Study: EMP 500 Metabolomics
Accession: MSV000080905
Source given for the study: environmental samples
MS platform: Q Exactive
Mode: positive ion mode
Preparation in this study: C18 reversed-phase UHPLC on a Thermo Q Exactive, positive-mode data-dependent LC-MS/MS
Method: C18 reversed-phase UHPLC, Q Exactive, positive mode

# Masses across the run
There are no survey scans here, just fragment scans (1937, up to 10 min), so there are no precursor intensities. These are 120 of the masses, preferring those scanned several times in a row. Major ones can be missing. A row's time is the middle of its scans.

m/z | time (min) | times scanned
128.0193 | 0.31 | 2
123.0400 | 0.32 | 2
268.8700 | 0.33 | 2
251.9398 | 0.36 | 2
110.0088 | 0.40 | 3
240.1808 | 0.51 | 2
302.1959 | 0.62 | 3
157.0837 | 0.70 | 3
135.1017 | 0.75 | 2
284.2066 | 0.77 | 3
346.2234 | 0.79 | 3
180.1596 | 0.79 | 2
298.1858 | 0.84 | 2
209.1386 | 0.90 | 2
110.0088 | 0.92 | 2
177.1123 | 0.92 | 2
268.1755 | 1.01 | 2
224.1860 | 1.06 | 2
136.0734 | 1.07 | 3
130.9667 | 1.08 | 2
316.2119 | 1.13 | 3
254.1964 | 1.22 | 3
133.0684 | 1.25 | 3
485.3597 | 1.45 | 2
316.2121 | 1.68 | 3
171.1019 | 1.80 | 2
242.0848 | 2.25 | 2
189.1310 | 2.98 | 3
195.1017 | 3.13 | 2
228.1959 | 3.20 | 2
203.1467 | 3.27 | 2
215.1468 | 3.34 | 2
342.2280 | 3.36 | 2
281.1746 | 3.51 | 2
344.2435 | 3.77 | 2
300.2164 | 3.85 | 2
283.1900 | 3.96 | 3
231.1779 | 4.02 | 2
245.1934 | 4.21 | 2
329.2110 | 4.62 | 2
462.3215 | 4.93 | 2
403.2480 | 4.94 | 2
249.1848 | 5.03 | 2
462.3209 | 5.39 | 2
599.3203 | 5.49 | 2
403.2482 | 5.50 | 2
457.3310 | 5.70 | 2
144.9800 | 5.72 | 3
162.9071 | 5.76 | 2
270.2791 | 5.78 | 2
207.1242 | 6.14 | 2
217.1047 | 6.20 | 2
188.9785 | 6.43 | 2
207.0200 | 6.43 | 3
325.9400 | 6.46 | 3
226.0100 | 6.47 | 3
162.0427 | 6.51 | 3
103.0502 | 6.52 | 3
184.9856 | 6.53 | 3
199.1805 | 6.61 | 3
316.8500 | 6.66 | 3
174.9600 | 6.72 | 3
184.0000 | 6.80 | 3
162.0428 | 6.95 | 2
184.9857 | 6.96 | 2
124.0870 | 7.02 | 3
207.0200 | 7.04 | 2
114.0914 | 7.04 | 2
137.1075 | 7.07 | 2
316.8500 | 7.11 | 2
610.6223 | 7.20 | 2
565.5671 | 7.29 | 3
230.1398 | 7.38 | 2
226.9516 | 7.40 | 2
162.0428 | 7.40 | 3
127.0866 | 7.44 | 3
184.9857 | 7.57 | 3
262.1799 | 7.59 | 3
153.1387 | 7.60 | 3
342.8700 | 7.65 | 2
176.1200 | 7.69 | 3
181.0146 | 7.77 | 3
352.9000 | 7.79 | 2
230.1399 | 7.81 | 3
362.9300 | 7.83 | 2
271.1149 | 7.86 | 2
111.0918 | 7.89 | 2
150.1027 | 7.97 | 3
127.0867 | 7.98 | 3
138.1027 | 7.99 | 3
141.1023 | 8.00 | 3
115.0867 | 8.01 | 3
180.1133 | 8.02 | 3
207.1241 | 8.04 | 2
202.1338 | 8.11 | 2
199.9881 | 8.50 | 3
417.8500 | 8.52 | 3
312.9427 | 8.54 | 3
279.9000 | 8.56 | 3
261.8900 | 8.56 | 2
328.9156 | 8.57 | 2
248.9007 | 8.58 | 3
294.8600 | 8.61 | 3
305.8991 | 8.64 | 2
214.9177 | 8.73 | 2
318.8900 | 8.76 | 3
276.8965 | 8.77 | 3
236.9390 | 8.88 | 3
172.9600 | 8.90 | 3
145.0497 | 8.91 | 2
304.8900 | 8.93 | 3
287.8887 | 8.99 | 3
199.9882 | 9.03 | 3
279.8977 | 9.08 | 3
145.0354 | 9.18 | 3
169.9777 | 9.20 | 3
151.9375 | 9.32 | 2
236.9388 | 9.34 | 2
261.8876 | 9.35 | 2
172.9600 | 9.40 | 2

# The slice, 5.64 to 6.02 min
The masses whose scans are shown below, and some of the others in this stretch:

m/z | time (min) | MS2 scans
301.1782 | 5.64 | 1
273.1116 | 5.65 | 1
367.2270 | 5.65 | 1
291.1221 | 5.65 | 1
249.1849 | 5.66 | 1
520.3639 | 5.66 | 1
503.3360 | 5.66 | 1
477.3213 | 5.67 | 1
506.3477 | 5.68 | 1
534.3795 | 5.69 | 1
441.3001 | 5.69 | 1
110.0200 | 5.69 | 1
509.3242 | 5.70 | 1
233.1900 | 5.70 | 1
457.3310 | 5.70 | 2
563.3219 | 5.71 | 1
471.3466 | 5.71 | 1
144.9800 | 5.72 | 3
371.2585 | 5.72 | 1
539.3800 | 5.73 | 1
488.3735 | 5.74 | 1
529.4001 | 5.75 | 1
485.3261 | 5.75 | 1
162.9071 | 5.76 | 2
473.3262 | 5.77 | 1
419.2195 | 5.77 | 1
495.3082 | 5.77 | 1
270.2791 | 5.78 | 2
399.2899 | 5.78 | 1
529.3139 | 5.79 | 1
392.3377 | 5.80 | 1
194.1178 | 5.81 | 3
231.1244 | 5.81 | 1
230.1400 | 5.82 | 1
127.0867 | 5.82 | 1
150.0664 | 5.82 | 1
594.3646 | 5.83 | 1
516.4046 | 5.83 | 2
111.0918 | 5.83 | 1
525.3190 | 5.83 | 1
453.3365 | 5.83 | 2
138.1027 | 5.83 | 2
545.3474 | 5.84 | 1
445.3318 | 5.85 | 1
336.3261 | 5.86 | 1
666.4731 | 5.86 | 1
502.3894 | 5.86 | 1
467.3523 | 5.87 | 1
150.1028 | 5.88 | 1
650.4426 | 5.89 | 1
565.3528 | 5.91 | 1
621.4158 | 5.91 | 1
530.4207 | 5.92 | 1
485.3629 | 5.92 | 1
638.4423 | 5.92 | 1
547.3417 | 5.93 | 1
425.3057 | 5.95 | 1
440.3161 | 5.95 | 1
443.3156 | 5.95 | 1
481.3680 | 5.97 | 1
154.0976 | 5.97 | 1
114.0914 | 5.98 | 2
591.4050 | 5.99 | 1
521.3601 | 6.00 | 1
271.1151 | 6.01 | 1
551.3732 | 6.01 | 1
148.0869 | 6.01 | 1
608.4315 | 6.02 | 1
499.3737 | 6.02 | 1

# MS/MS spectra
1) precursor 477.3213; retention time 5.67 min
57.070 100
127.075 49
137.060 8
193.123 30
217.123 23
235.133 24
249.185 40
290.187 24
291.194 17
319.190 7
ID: Best ion formula, uncertain: C28H45O6+. Estimated probability 0.65.

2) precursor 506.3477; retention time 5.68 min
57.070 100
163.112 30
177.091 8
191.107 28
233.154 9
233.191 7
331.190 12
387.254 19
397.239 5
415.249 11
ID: C29H48NO6+; most likely C29H44O6 as [M+NH4]+. No structure assigned. Estimated probability 0.86.

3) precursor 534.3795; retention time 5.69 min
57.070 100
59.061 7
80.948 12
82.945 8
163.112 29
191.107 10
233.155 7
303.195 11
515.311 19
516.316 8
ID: Best ion formula, uncertain: C31H52NO6+. Estimated probability 0.69.

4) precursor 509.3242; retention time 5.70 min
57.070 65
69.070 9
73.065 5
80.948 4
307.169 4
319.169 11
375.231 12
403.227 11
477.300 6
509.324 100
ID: Best ion formula, uncertain: C30H46NaO5+. This scan alone may not settle the call. Estimated probability 0.59.

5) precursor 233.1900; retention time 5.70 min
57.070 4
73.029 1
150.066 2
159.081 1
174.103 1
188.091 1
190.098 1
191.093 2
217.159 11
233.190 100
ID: Best ion formula, uncertain: C16H25O+. Estimated probability 0.65.

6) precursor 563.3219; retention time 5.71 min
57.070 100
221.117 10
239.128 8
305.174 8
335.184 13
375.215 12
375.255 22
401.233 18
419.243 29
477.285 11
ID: Best ion formula, uncertain: C31H47O9+. Estimated probability 0.72.

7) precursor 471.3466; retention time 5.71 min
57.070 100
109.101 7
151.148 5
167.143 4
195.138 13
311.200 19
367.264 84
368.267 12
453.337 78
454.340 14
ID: Composition C30H47O4+; not identified further. Estimated probability 1.00.

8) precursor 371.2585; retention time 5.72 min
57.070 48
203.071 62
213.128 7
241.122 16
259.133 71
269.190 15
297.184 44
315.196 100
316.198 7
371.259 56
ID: Composition C24H35O3+; not identified further. Estimated probability 0.99.

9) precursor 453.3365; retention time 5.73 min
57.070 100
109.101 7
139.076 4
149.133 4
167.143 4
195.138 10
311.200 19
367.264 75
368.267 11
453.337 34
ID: Composition C30H45O3+; not identified further. Estimated probability 1.00.

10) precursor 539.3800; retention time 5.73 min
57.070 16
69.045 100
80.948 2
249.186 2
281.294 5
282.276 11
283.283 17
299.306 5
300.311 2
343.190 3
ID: Low-mass fragments fit 69.045 C3H5N2+, 57.070 C4H9+.

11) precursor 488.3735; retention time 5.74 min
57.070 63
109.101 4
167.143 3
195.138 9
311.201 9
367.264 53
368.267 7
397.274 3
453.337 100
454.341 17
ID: C30H50NO4+; most likely C30H46O4 as [M+NH4]+. No structure assigned. Estimated probability 0.92.

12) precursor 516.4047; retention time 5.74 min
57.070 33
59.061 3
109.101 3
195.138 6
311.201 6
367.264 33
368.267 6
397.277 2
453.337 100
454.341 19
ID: C32H54NO4+; most likely C32H50O4 as [M+NH4]+. No structure assigned. Estimated probability 0.88.

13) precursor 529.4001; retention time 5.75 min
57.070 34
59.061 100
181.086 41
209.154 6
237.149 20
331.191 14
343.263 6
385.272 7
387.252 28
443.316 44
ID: Best ion formula, uncertain: C32H53N2O4+. Estimated probability 0.53.

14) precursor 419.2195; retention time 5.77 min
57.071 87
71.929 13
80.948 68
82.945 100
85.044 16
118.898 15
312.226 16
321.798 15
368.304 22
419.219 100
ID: Composition C25H32NaO4+; not identified further. This ion alone may not settle the call.

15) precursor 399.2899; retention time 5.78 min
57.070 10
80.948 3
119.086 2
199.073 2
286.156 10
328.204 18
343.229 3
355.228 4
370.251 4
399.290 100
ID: Tentative formulas, best first: C26H39O3+ 0.79. Mass differences fit C4H8 to 343.229. Low-mass fragments fit 119.086 C9H11+, 57.070 C4H9+.

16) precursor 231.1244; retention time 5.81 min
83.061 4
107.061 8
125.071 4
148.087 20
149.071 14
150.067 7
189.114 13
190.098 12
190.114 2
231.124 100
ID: Composition C12H15N4O+; not identified further. Estimated probability 1.00.

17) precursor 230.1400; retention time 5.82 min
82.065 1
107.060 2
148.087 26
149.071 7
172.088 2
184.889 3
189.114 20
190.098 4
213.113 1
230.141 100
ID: Composition C12H16N5+; not identified further. Estimated probability 0.94.

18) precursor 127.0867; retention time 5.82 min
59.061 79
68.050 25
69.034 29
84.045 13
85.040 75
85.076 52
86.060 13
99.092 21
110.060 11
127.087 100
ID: C6H11N2O+; most likely C6H10N2O as [M+H]+. No structure assigned. Estimated probability 0.92.
Candidates for C6H10N2O [M+H]+, with the chance of each:
- 2,4-dimethyl-4,5-dihydro-1H-pyrimidin-6-one, CC1=NC(C)CC(=O)N1 27%
- 2-methyl-1,4,5,6-tetrahydro-1,3-diazepin-7-one, CC1=NCCCC(=O)N1 6%
- something else 67%

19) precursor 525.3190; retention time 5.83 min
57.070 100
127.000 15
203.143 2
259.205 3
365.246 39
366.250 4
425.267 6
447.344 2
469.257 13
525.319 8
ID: Tentative formulas, best first: C30H46NaO6+ 0.20. Mass differences fit C4H8 to 469.257. Low-mass fragments fit 57.070 C4H9+.

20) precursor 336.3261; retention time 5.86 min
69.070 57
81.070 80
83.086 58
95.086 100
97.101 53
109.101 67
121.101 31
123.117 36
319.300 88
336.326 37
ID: C22H42NO+; most likely C22H41NO as [M+H]+. No structure assigned. Estimated probability 0.93.

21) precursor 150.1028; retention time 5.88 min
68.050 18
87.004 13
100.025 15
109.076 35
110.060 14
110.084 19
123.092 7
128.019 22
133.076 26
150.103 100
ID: Composition C8H12N3+; not identified further. Estimated probability 0.99.

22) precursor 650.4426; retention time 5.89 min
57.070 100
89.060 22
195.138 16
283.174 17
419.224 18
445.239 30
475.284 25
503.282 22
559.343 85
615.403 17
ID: C40H60NO6+; most likely C40H56O6 as [M+NH4]+. No structure assigned. This scan alone may not settle the call. Estimated probability 0.82.

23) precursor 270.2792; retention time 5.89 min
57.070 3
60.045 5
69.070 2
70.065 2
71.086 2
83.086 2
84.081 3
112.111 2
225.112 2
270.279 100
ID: C17H36NO+; most likely C17H35NO as [M+H]+. No structure assigned. Estimated probability 0.76.

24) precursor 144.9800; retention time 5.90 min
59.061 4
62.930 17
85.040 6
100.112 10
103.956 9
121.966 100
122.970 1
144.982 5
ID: Likely inorganic or metal-containing ion. This scan alone may not settle the call. Estimated probability 0.77.

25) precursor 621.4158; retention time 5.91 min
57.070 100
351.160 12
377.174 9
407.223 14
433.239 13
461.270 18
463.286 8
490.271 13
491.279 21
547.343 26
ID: Tentative formulas, best first: C39H57O6+ 0.59. The first would be C39H56O6 as [M+H]+. Low-mass fragments fit 57.070 C4H9+.

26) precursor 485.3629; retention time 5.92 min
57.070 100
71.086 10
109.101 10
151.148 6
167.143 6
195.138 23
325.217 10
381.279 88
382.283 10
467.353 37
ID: Composition C31H49O4+; not identified further. Estimated probability 0.99.

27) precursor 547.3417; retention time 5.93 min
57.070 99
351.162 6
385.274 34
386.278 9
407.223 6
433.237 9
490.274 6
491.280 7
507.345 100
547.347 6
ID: Tentative formulas, best first: C27H51N2O7S+ 0.28. Low-mass fragments fit 57.070 C4H9+.

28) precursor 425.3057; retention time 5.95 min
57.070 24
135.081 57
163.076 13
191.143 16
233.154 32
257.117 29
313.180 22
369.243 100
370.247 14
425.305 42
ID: Composition C28H41O3+; not identified further. Estimated probability 0.99.

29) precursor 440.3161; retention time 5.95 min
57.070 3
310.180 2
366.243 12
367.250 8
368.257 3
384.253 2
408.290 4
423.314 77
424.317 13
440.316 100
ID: C28H42NO3+; most likely C28H41NO3 as [M+H]+. No structure assigned. Estimated probability 0.71.

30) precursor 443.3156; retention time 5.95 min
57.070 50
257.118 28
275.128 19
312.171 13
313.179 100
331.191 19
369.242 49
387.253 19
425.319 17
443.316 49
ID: Best ion formula, uncertain: C28H43O4+. Estimated probability 0.65.
Candidates, with the chance of each:
- CC1=CC2C(CC(CO)=CC3C4C(C)(C)C4(OCC(C)C)C(OCC(C)C)C(C)C23O)C1=O as [M+H-H2O]+ 10%
- CC(C)(C)Oc1cc(O)c(-c2c(O)cc(OC(C)(C)C)cc2C(C)(C)C)c(C(C)(C)C)c1 as [M+H]+ 5%
- something else 85%

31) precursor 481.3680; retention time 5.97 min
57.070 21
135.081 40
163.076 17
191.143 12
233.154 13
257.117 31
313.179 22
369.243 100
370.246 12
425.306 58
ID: Best ion formula, uncertain: C32H49O3+. Estimated probability 0.69.

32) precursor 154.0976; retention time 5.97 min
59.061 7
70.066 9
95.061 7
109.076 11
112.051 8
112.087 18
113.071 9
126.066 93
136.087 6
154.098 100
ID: Composition C7H12N3O+; not identified further. Estimated probability 1.00.

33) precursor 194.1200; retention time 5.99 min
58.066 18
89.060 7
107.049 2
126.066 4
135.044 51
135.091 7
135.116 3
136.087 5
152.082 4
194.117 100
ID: C11H16NO2+; most likely C11H15NO2 as [M+H]+. No structure assigned. Estimated probability 0.88.

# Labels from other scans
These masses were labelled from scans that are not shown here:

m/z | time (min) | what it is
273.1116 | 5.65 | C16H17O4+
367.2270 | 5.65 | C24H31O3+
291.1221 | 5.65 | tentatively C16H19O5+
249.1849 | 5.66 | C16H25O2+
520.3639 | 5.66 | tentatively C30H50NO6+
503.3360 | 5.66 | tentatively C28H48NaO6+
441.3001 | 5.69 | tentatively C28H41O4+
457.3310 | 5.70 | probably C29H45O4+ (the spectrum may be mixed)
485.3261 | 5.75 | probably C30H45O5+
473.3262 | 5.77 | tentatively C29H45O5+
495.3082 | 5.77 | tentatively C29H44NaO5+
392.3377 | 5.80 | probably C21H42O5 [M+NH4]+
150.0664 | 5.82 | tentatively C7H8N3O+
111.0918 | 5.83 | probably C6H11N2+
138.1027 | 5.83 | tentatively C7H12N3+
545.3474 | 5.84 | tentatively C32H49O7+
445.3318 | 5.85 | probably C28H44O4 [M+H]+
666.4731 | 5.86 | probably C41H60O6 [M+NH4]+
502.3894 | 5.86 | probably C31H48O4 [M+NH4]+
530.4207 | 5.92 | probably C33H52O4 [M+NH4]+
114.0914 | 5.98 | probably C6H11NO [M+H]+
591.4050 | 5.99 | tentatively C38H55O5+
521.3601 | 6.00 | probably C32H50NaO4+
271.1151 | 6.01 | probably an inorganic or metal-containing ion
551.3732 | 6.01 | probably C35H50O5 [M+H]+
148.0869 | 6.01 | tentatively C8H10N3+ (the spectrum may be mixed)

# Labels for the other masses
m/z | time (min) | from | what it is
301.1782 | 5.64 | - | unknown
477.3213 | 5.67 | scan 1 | tentatively C28H45O6+
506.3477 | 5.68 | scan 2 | probably C29H44O6 [M+NH4]+
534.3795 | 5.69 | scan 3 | tentatively C31H52NO6+
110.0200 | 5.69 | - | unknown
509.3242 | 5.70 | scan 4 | tentatively C30H46NaO5+
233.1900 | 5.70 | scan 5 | tentatively C16H25O+
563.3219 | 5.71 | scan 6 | tentatively C31H47O9+
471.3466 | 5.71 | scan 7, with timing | probably [M+H]+ of the molecule that gives 488.3735 (C30H46O4)
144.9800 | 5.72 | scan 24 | probably an inorganic or metal-containing ion
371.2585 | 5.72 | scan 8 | C24H35O3+
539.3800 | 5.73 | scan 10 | unknown
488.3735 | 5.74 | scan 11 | probably C30H46O4 [M+NH4]+
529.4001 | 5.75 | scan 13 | tentatively C32H53N2O4+
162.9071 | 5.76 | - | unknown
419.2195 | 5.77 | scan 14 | probably C25H32NaO4+
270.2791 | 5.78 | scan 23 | probably C17H35NO [M+H]+
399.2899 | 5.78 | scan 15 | unknown
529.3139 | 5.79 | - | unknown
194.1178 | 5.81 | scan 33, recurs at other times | probably C11H15NO2 [M+H]+ (perhaps background, or a peak's tail)
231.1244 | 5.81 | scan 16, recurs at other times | C12H15N4O+ (perhaps background, or a peak's tail)
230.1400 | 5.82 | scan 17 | C12H16N5+
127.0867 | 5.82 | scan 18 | probably C6H10N2O [M+H]+
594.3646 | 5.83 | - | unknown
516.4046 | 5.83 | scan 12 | probably C32H50O4 [M+NH4]+
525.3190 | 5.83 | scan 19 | unknown
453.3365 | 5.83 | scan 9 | C30H45O3+
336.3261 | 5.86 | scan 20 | probably C22H41NO [M+H]+
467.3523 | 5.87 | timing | probably [M+H-H2O]+ of the molecule that gives 502.3894 (C31H48O4)
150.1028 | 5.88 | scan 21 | C8H12N3+
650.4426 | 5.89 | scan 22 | probably C40H56O6 [M+NH4]+
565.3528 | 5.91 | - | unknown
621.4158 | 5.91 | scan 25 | unknown
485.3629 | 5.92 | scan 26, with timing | probably [M+H]+ of the molecule that gives 502.3894 (C31H48O4)
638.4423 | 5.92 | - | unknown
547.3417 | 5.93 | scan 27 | unknown
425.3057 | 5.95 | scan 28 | C28H41O3+
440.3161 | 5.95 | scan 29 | probably C28H41NO3 [M+H]+
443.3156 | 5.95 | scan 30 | tentatively C28H43O4+
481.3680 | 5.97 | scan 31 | tentatively C32H49O3+
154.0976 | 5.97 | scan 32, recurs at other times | C7H12N3O+ (perhaps background, or a peak's tail)
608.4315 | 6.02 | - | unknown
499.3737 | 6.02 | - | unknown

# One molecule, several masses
- At 5.74 min, 2 masses probably come from one molecule, C30H46O4: 488.3735 [M+NH4]+ and 471.3466 [M+H]+.
- At 5.86 min, 3 masses probably come from one molecule, C31H48O4: 502.3894 [M+NH4]+, 485.3629 [M+H]+ and 467.3523 [M+H-H2O]+.